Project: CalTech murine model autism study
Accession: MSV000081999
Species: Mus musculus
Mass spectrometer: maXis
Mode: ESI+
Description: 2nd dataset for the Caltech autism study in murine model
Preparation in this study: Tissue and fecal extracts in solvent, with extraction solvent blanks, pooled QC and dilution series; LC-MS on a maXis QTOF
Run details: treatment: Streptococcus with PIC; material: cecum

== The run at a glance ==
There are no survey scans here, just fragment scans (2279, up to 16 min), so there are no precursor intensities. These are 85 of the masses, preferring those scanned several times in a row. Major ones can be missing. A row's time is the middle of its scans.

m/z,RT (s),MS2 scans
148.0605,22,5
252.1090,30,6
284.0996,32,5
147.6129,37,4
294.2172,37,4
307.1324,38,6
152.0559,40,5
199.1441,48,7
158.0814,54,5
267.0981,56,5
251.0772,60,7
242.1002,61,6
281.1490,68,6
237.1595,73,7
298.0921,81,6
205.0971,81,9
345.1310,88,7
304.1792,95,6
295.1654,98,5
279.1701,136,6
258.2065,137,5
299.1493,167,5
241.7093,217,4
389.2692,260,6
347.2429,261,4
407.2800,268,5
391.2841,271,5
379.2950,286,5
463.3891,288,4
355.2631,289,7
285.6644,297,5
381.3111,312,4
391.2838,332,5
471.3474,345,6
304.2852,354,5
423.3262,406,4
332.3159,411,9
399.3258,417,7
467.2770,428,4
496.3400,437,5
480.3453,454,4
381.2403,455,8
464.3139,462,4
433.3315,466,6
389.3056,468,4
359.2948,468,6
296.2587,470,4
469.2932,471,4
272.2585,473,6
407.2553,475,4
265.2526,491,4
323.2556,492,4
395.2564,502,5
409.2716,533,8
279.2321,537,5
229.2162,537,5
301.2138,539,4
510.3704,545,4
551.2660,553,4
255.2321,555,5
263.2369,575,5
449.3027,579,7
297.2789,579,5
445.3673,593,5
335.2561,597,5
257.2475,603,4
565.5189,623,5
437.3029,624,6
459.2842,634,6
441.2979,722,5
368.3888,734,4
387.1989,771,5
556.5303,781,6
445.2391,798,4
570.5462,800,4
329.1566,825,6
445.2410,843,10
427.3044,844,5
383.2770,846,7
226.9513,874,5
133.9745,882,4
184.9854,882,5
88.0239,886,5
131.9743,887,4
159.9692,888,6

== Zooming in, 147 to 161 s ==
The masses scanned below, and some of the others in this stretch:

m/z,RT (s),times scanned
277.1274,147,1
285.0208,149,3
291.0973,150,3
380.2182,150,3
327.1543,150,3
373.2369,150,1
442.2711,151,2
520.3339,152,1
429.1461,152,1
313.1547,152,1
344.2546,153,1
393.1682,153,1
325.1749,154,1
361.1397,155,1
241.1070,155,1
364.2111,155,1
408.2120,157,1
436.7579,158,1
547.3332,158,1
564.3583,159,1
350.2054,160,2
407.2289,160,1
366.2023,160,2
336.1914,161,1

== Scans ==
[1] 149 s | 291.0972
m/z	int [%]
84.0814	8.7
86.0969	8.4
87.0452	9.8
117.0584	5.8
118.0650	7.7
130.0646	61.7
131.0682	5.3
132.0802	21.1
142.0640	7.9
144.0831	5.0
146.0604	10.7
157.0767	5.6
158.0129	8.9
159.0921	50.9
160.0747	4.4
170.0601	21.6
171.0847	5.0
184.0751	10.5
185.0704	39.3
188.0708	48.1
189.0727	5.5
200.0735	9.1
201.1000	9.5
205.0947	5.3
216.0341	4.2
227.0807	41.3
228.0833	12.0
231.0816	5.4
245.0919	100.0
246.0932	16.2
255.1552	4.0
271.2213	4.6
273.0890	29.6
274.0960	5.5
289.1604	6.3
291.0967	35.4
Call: Tentatively Malonyltryptophan, O=C(O)CC(=O)NC(Cc1c[nH]c2ccccc12)C(=O)O (C14H14N2O5, [M+H]+).
Peak formulas, by exact mass:
  84.0814: C5H10N+
  87.0452: C4H7O2+
  118.0650: C8H8N+ loss of C6H7NO5
  130.0646: C9H8N+ loss of C5H7NO5
  132.0802: C9H10N+ loss of C5H5NO5
  142.0640: C10H8N+ loss of C4H7NO5
  146.0604: C9H8NO+ loss of C5H7NO4
  157.0767: C10H9N2+ loss of C4H6O5
  159.0921: C10H11N2+ loss of C4H4O5
  160.0747: C10H10NO+ loss of C4H5NO4
  170.0601: C11H8NO+ loss of C3H7NO4
  184.0751: C12H10NO+ loss of C2H5NO4
  185.0704: C11H9N2O+ loss of C3H6O4
  188.0708: C11H10NO2+ loss of C3H5NO3
  227.0807: C13H11N2O2+ loss of CH2O2 + H2O
  245.0919: C13H13N2O3+ loss of CH2O2
  273.0890: C14H13N2O4+ loss of H2O
  291.0967: C14H15N2O5+ (precursor)
Possible structures for C14H14N2O5 [M+H]+ (probability):
  0.66 Malonyltryptophan, O=C(O)CC(=O)NC(Cc1c[nH]c2ccccc12)C(=O)O
  0.34 something else

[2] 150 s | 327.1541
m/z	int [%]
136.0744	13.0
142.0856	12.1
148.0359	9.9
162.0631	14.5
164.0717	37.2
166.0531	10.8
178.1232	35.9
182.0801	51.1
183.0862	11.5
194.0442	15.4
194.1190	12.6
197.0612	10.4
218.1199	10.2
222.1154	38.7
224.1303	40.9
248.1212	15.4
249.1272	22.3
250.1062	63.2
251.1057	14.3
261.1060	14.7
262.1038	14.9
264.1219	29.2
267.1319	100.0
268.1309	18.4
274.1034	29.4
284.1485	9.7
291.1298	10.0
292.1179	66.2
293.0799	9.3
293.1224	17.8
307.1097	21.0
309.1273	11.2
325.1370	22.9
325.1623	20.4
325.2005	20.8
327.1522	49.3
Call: The ion is C15H23N2O6+.
Peak formulas, by exact mass:
  136.0744: C8H10NO+ loss of C7H13NO5
  142.0856: C7H12NO2+ loss of C8H11NO4
  164.0717: C9H10NO2+ loss of C6H13NO4
  178.1232: C11H16NO+ loss of C4H7NO5
  182.0801: C9H12NO3+ loss of C6H11NO3
  194.0442: C9H8NO4+ loss of C6H15NO2
  194.1190: C11H16NO2+ loss of C4H7NO4
  197.0612: C13H9O2+
  250.1062: C13H16NO4+ loss of C2H7NO2
  261.1060: C10H17N2O6+ loss of C5H6
  264.1219: C14H18NO4+ loss of CH5NO2
  267.1319: C13H19N2O4+ loss of C2H4O2
  284.1485: C14H22NO5+ loss of HNCO
  292.1179: C15H18NO5+ loss of H2O + NH3
  327.1522: C15H23N2O6+ (precursor)

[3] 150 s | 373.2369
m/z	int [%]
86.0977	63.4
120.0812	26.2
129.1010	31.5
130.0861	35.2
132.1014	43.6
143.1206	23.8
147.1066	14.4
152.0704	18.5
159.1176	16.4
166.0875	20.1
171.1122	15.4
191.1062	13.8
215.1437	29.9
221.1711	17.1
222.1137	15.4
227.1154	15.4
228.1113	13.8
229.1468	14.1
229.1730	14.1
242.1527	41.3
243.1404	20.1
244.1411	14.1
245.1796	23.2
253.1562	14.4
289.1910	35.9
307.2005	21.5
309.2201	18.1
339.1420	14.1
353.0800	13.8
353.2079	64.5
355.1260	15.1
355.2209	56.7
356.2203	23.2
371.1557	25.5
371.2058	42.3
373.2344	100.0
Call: Mass differences fit CH2O2 + H2O to 309.2201. Small ions: 159.1176 C12H15+, 120.0812 C8H10N+, 86.0977 C5H12N+. Often a marker: 120.0812 (phenylalanine immonium), 86.0977 (leucine or isoleucine immonium); isomers are possible.

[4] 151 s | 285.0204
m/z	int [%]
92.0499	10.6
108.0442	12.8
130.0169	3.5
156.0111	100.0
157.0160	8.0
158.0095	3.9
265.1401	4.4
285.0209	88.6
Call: Putatively Sulfachloropyridazine (C10H9ClN4O2S, [M+H]+): Nc1ccc(S(=O)(=O)Nc2ccc(Cl)nn2)cc1 Could also be Sulfaclozine (Nc1ccc(S(=O)(=O)Nc2cncc(Cl)n2)cc1).
Peak formulas, by exact mass:
  92.0499: C6H6N+ loss of C4H4ClN3O2S
  108.0442: C6H6NO+ loss of C4H4ClN3OS
  130.0169: C4H5ClN3+ loss of C6H5NO2S
  156.0111: C6H6NO2S+ loss of C4H4ClN3
  285.0209: C10H10ClN4O2S+ (precursor)

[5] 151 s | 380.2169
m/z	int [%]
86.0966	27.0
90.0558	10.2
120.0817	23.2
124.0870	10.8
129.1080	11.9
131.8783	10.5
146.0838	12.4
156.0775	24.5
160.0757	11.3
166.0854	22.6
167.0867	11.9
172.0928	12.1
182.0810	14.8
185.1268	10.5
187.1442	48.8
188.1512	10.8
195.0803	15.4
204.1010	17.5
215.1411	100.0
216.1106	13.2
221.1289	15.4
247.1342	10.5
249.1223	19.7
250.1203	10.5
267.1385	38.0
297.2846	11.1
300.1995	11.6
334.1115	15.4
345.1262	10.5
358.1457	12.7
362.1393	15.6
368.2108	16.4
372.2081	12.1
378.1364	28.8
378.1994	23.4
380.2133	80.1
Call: Small ions: 120.0817 C8H10N+, 90.0558 C3H8NO2+, 86.0966 C5H12N+. Often a marker: 120.0817 (phenylalanine immonium), 86.0966 (leucine or isoleucine immonium); isomers are possible. Formula candidates: C19H30N3O5+ 0.08.

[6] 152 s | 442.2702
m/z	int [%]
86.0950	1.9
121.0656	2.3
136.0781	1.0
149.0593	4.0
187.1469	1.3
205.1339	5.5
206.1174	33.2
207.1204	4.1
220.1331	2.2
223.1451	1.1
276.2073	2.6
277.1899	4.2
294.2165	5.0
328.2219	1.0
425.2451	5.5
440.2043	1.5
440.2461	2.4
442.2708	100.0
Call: Likely formula C25H35N3O4 ([M+H]+, ion C25H36N3O4+). Class: Phenols.
Peak formulas, by exact mass:
  121.0656: C8H9O+
  149.0593: C9H9O2+
  187.1469: C14H19+
  205.1339: C12H17N2O+
  206.1174: C12H16NO2+
  220.1331: C13H18NO2+
  276.2073: C16H26N3O+ loss of C9H10O3
  277.1899: C16H25N2O2+ loss of C9H11NO2
  294.2165: C16H28N3O2+ loss of C9H8O2
  425.2451: C25H33N2O4+ loss of NH3
  442.2708: C25H36N3O4+ (precursor)
Possible structures for C25H35N3O4 [M+H]+ (probability):
  0.11 NCCCCN(CCCNC(=O)CCc1ccc(O)cc1)C(=O)CCc1ccc(O)cc1 (in silico)
  0.05 O=C(CCc1ccc(O)cc1)NCCCCNCCCNC(=O)CCc1ccc(O)cc1 (in silico)
  0.84 something else

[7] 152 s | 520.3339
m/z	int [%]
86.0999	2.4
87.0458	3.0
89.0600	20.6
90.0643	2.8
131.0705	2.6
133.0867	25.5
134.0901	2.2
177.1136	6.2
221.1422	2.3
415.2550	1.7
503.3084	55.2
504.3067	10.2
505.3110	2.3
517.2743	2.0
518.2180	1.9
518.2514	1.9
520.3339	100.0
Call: [M+NH4]+ of C22H46O12, probably undecaethylene glycol, OCCOCCOCCOCCOCCOCCOCCOCCOCCOCCOCCO. Class: Organooxygen compounds.
Peak formulas, by exact mass:
  89.0600: C4H9O2+
  131.0705: C6H11O3+
  133.0867: C6H13O3+
  177.1136: C8H17O4+
  503.3084: C22H47O12+ loss of NH3
  520.3339: C22H50NO12+ (precursor)
Possible structures for C22H46O12 [M+NH4]+ (probability):
  0.83 undecaethylene glycol, OCCOCCOCCOCCOCCOCCOCCOCCOCCOCCOCCO
  0.17 something else

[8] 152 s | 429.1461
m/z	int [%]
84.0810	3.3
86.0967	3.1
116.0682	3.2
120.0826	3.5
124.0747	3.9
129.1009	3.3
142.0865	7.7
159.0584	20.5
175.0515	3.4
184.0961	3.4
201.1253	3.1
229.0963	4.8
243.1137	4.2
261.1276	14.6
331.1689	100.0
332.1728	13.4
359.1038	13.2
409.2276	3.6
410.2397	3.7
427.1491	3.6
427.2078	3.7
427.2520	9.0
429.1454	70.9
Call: Likely formula C15H29N2O8PS ([M+H]+, ion C15H30N2O8PS+). Class: Carboxylic acids and derivatives.
Peak formulas, by exact mass:
  142.0865: C7H12NO2+
  159.0584: C6H11N2OS+
  261.1276: C11H21N2O3S+ loss of C4H9O5P
  331.1689: C15H27N2O4S+ loss of H3PO4
  359.1038: C11H24N2O7PS+ loss of C4H6O
  429.1454: C15H30N2O8PS+ (precursor)
Possible structures for C15H29N2O8PS [M+H]+ (probability):
  0.10 butanoyl-4'-phosphopantetheine, CCCC(=O)SCCNC(=O)CCNC(=O)C(O)C(C)(C)COP(=O)(O)O
  0.90 something else

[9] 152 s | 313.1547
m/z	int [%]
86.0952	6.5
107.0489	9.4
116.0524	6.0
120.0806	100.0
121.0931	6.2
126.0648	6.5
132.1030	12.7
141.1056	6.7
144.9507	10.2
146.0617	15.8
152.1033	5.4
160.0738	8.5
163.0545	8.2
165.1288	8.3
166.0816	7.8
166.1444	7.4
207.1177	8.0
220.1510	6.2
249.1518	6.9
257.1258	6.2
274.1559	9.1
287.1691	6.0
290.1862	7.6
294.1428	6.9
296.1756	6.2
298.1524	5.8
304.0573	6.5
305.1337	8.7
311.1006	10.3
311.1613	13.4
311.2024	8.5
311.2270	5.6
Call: Likely formula C18H20N2O3 ([M+H]+, ion C18H21N2O3+).
Peak formulas, by exact mass:
  86.0952: C5H12N+
  107.0489: C7H7O+
  120.0806: C8H10N+ loss of C10H11NO3
  132.1030: C6H14NO2+ loss of C12H7NO
  163.0545: C13H7+ loss of C5H14N2O3
  165.1288: C11H17O+ loss of C7H4N2O2
  207.1177: C16H15+ loss of C2H6N2O3
Possible structures for C18H20N2O3 [M+H]+ (probability):
  0.34 Phe-Phe, NC(Cc1ccccc1)C(=O)NC(Cc1ccccc1)C(=O)O
  0.66 something else

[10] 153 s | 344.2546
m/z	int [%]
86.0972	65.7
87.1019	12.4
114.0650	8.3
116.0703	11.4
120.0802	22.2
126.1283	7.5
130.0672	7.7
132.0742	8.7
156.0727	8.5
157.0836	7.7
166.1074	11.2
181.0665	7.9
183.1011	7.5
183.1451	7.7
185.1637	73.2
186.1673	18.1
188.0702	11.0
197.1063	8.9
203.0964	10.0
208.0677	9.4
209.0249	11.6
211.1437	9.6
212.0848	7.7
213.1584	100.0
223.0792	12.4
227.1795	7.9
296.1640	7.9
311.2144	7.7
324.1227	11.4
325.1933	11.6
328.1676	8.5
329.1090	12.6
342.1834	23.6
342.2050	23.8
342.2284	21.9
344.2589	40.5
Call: Tentative composition C17H34N3O4+.
Peak formulas, by exact mass:
  86.0972: C5H12N+
  114.0650: C4H8N3O+
  116.0703: C5H10NO2+
  120.0802: C8H10N+
  126.1283: C8H16N+
  166.1074: C6H16NO4+ loss of C11H18N2
  183.1011: C10H15O3+ loss of C7H19N3O
  185.1637: C10H21N2O+ loss of C7H13NO3
  188.0702: C11H10NO2+
  211.1437: C11H19N2O2+ loss of C6H15NO2
  213.1584: C11H21N2O2+ loss of C6H13NO2
Possible structures for C17H33N3O4 [M+H]+ (probability):
  0.09 Leu-Val-Leu, CC(C)CC(N)C(=O)NC(C(=O)NC(CC(C)C)C(=O)O)C(C)C
  0.04 Ile-Val-Leu, CCC(C)C(N)C(=O)NC(C(=O)NC(CC(C)C)C(=O)O)C(C)C
  0.04 Leu-Val-Ile, CCC(C)C(NC(=O)C(NC(=O)C(N)CC(C)C)C(C)C)C(=O)O
  0.04 Val-Ile-Ile, CCC(C)C(NC(=O)C(NC(=O)C(N)C(C)C)C(C)CC)C(=O)O
  0.04 Val-Ile-Leu, CCC(C)C(NC(=O)C(N)C(C)C)C(=O)NC(CC(C)C)C(=O)O
  0.75 something else

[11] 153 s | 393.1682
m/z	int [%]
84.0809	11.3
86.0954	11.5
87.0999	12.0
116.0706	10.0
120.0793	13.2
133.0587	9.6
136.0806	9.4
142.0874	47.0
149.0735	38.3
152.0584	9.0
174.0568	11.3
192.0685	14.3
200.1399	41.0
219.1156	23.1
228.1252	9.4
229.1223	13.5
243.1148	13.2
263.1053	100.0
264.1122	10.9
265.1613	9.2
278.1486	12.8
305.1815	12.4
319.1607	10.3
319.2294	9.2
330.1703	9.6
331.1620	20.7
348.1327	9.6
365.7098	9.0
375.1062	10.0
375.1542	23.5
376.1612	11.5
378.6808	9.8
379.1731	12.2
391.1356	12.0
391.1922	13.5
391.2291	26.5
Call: Small ions: 142.0874 C7H12NO2+, 116.0706 C5H10NO2+, 86.0954 C5H12N+, 84.0809 C5H10N+. Formula candidates: C16H29N2O7S+ 0.17.

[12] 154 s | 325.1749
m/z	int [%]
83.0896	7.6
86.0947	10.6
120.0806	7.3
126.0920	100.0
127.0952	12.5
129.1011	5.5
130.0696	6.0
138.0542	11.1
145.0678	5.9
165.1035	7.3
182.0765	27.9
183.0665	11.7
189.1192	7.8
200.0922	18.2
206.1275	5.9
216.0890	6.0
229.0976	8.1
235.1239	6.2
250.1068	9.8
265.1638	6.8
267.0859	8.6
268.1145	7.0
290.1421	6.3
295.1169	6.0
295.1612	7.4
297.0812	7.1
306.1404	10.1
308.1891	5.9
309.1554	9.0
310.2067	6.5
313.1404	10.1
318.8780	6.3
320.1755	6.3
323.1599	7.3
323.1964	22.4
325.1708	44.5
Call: Tentative composition C16H25N2O5+. A better scan would help confirm this.
Peak formulas, by exact mass:
  120.0806: C8H10N+
  126.0920: C7H12NO+ loss of C9H13NO4
  129.1011: C6H13N2O+ loss of C10H12O4
  138.0542: C7H8NO2+ loss of C9H17NO3
  165.1035: C9H13N2O+ loss of C7H12O4
  183.0665: C9H11O4+ loss of C7H14N2O
  200.0922: C9H14NO4+ loss of C7H11NO
  229.0976: C13H13N2O2+
  235.1239: C16H15N2+
  250.1068: C13H16NO4+ loss of C3H9NO

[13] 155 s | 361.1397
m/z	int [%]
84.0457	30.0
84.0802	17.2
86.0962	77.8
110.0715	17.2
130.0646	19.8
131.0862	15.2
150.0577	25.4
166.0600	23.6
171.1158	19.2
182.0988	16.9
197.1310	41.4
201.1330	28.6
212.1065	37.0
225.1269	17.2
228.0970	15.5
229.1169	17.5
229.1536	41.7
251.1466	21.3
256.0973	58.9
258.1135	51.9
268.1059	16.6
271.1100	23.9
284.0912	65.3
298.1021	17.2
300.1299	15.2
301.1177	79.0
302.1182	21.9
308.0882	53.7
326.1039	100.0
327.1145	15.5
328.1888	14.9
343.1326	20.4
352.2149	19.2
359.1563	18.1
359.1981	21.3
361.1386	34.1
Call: Tentative composition C18H21N2O6+.
Peak formulas, by exact mass:
  84.0457: C4H6NO+
  84.0802: C5H10N+
  86.0962: C5H12N+
  130.0646: C9H8N+
  131.0862: C10H11+
  171.1158: C13H15+ loss of C5H6N2O6
  197.1310: C15H17+ loss of C3H4N2O6
  212.1065: C14H14NO+ loss of C4H7NO5
  225.1269: C16H17O+ loss of C2H4N2O5
  229.1169: C10H17N2O4+ loss of C8H4O2
  256.0973: C15H14NO3+ loss of C3H7NO3
  258.1135: C15H16NO3+ loss of C3H5NO3
  271.1100: C15H15N2O3+ loss of C3H6O3
  284.0912: C16H14NO4+ loss of C2H7NO2
  301.1177: C16H17N2O4+ loss of C2H4O2
  326.1039: C18H16NO5+ loss of H2O + NH3
  361.1386: C18H21N2O6+ (precursor)

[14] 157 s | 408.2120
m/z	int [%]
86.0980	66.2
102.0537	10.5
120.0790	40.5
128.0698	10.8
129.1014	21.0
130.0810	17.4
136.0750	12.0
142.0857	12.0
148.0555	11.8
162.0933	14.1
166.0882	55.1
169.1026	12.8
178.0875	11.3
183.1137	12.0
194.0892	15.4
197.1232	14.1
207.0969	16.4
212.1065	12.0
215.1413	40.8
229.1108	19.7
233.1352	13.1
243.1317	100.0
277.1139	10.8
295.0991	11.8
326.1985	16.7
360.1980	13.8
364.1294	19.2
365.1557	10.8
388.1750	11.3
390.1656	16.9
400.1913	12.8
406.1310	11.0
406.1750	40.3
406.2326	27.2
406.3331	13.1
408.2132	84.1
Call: Likely formula C20H29N3O6 ([M+H]+, ion C20H30N3O6+).

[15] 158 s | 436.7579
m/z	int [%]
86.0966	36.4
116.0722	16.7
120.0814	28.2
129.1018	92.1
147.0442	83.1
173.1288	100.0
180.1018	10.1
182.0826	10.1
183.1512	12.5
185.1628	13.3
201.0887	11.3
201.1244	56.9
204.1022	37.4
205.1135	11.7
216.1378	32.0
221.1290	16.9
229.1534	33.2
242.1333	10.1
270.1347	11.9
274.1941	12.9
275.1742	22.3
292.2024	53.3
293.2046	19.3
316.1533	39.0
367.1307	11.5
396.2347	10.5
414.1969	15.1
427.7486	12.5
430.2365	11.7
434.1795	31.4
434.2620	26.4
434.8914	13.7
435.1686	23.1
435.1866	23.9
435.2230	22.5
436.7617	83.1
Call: Small ions: 120.0814 C8H10N+, 86.0966 C5H12N+. Often a marker: 120.0814 (phenylalanine immonium), 86.0966 (leucine or isoleucine immonium); isomers are possible.

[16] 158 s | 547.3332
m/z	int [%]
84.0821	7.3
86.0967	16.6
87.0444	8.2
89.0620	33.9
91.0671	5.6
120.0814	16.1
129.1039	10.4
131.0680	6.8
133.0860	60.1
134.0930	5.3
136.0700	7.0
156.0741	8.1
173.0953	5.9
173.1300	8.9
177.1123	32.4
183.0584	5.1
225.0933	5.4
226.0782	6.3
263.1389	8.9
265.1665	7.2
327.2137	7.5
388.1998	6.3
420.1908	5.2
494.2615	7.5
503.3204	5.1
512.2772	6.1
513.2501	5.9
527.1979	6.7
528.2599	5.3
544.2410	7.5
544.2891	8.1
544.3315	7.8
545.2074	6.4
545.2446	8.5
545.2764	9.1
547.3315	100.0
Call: Small ions: 120.0814 C8H10N+, 87.0444 C4H7O2+, 86.0967 C5H12N+, 84.0821 C5H10N+. Often a marker: 120.0814 (phenylalanine immonium), 86.0967 (leucine or isoleucine immonium); isomers are possible.

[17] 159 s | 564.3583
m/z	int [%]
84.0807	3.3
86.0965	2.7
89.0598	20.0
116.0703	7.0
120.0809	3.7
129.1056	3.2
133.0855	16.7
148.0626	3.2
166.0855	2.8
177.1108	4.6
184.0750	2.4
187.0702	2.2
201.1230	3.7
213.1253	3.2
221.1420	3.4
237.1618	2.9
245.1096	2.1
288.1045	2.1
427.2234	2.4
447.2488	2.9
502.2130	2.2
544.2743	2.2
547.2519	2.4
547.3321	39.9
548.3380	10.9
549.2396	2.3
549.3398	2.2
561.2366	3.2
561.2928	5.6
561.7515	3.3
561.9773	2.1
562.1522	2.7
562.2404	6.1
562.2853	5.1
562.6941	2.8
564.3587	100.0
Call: [M+NH4]+ of C24H50O13, probably dodecaethylene glycol, OCCOCCOCCOCCOCCOCCOCCOCCOCCOCCOCCOCCO. Class: Organooxygen compounds.
Peak formulas, by exact mass:
  89.0598: C4H9O2+
  133.0855: C6H13O3+
  166.0855: C9H12NO2+
  177.1108: C8H17O4+
  184.0750: C12H10NO+
  237.1618: C18H21+
  547.3321: C24H51O13+ loss of NH3
  564.3587: C24H54NO13+ (precursor)
Possible structures for C24H50O13 [M+NH4]+ (probability):
  0.83 dodecaethylene glycol, OCCOCCOCCOCCOCCOCCOCCOCCOCCOCCOCCOCCO
  0.17 something else

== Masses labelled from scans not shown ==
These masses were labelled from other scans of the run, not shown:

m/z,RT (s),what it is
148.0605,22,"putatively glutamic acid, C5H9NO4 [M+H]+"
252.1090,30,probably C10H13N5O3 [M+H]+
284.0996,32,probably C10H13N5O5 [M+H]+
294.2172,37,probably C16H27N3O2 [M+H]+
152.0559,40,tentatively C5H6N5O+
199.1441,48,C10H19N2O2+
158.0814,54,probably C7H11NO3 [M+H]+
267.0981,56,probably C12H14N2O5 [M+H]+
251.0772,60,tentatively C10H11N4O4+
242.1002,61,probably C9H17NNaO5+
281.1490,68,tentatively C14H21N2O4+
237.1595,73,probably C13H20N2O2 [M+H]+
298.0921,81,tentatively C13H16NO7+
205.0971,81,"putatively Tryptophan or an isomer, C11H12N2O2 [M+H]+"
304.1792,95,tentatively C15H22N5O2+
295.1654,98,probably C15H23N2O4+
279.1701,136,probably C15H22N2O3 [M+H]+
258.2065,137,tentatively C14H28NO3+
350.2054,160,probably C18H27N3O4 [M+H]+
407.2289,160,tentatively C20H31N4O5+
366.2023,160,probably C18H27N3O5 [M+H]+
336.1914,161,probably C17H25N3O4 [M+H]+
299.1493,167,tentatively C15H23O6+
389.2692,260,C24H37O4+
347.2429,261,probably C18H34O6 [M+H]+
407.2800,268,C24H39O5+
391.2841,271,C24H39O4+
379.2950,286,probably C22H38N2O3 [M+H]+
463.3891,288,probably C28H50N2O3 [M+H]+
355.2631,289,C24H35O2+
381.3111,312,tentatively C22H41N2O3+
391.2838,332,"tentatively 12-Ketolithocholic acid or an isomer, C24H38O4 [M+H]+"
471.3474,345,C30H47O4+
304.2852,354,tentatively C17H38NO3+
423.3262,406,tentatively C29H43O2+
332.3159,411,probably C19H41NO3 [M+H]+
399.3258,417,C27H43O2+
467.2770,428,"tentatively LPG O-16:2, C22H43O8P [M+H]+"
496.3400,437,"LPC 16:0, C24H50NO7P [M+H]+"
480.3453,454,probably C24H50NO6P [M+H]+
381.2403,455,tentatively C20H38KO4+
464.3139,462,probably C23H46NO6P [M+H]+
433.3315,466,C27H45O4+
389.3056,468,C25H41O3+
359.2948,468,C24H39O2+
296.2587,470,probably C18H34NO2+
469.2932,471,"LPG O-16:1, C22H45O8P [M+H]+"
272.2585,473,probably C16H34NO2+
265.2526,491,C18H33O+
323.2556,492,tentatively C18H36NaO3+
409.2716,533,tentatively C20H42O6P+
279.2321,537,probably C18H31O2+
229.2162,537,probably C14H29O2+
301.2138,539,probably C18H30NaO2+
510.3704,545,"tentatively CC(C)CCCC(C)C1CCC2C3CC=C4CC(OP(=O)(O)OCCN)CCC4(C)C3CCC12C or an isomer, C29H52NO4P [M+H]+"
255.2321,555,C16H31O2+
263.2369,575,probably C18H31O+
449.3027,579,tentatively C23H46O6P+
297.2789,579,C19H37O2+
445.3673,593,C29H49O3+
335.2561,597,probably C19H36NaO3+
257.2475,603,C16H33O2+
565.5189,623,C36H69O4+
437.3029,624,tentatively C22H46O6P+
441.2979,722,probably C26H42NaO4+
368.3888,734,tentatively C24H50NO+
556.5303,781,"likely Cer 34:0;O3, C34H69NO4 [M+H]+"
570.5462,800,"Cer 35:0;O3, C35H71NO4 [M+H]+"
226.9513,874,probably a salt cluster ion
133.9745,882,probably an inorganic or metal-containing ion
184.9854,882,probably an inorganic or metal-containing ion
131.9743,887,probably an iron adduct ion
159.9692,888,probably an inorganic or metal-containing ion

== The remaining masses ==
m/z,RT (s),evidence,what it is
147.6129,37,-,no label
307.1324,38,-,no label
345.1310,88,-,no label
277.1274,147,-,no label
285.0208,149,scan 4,"putatively Sulfachloropyridazine or an isomer, C10H9ClN4O2S [M+H]+, often an added standard"
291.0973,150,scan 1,"tentatively Malonyltryptophan, C14H14N2O5 [M+H]+"
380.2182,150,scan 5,no label
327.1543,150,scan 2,C15H23N2O6+
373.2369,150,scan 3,no label
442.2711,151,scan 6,probably C25H35N3O4 [M+H]+
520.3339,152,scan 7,"likely undecaethylene glycol, C22H46O12 [M+NH4]+, usually a lab contaminant"
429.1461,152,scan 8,probably C15H29N2O8PS [M+H]+
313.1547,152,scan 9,probably C18H20N2O3 [M+H]+
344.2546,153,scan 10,tentatively C17H34N3O4+
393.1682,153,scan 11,no label
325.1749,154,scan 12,tentatively C16H25N2O5+
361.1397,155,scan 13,tentatively C18H21N2O6+
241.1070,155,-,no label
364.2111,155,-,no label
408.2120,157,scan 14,probably C20H29N3O6 [M+H]+
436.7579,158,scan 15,no label
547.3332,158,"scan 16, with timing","probably [M+H]+ of the molecule that gives 564.3583 (likely dodecaethylene glycol), usually a lab contaminant"
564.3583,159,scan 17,"likely dodecaethylene glycol, C24H50O13 [M+NH4]+, usually a lab contaminant"
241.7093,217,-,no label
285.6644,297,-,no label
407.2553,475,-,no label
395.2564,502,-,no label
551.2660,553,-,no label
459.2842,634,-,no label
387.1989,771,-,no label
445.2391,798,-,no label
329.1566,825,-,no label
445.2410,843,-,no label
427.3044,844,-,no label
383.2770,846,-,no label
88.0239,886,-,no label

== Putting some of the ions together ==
- At 159 s, 2 masses probably come from one molecule, likely dodecaethylene glycol (C24H50O13), usually a lab contaminant: 564.3583 [M+NH4]+ and 547.3332 [M+H]+.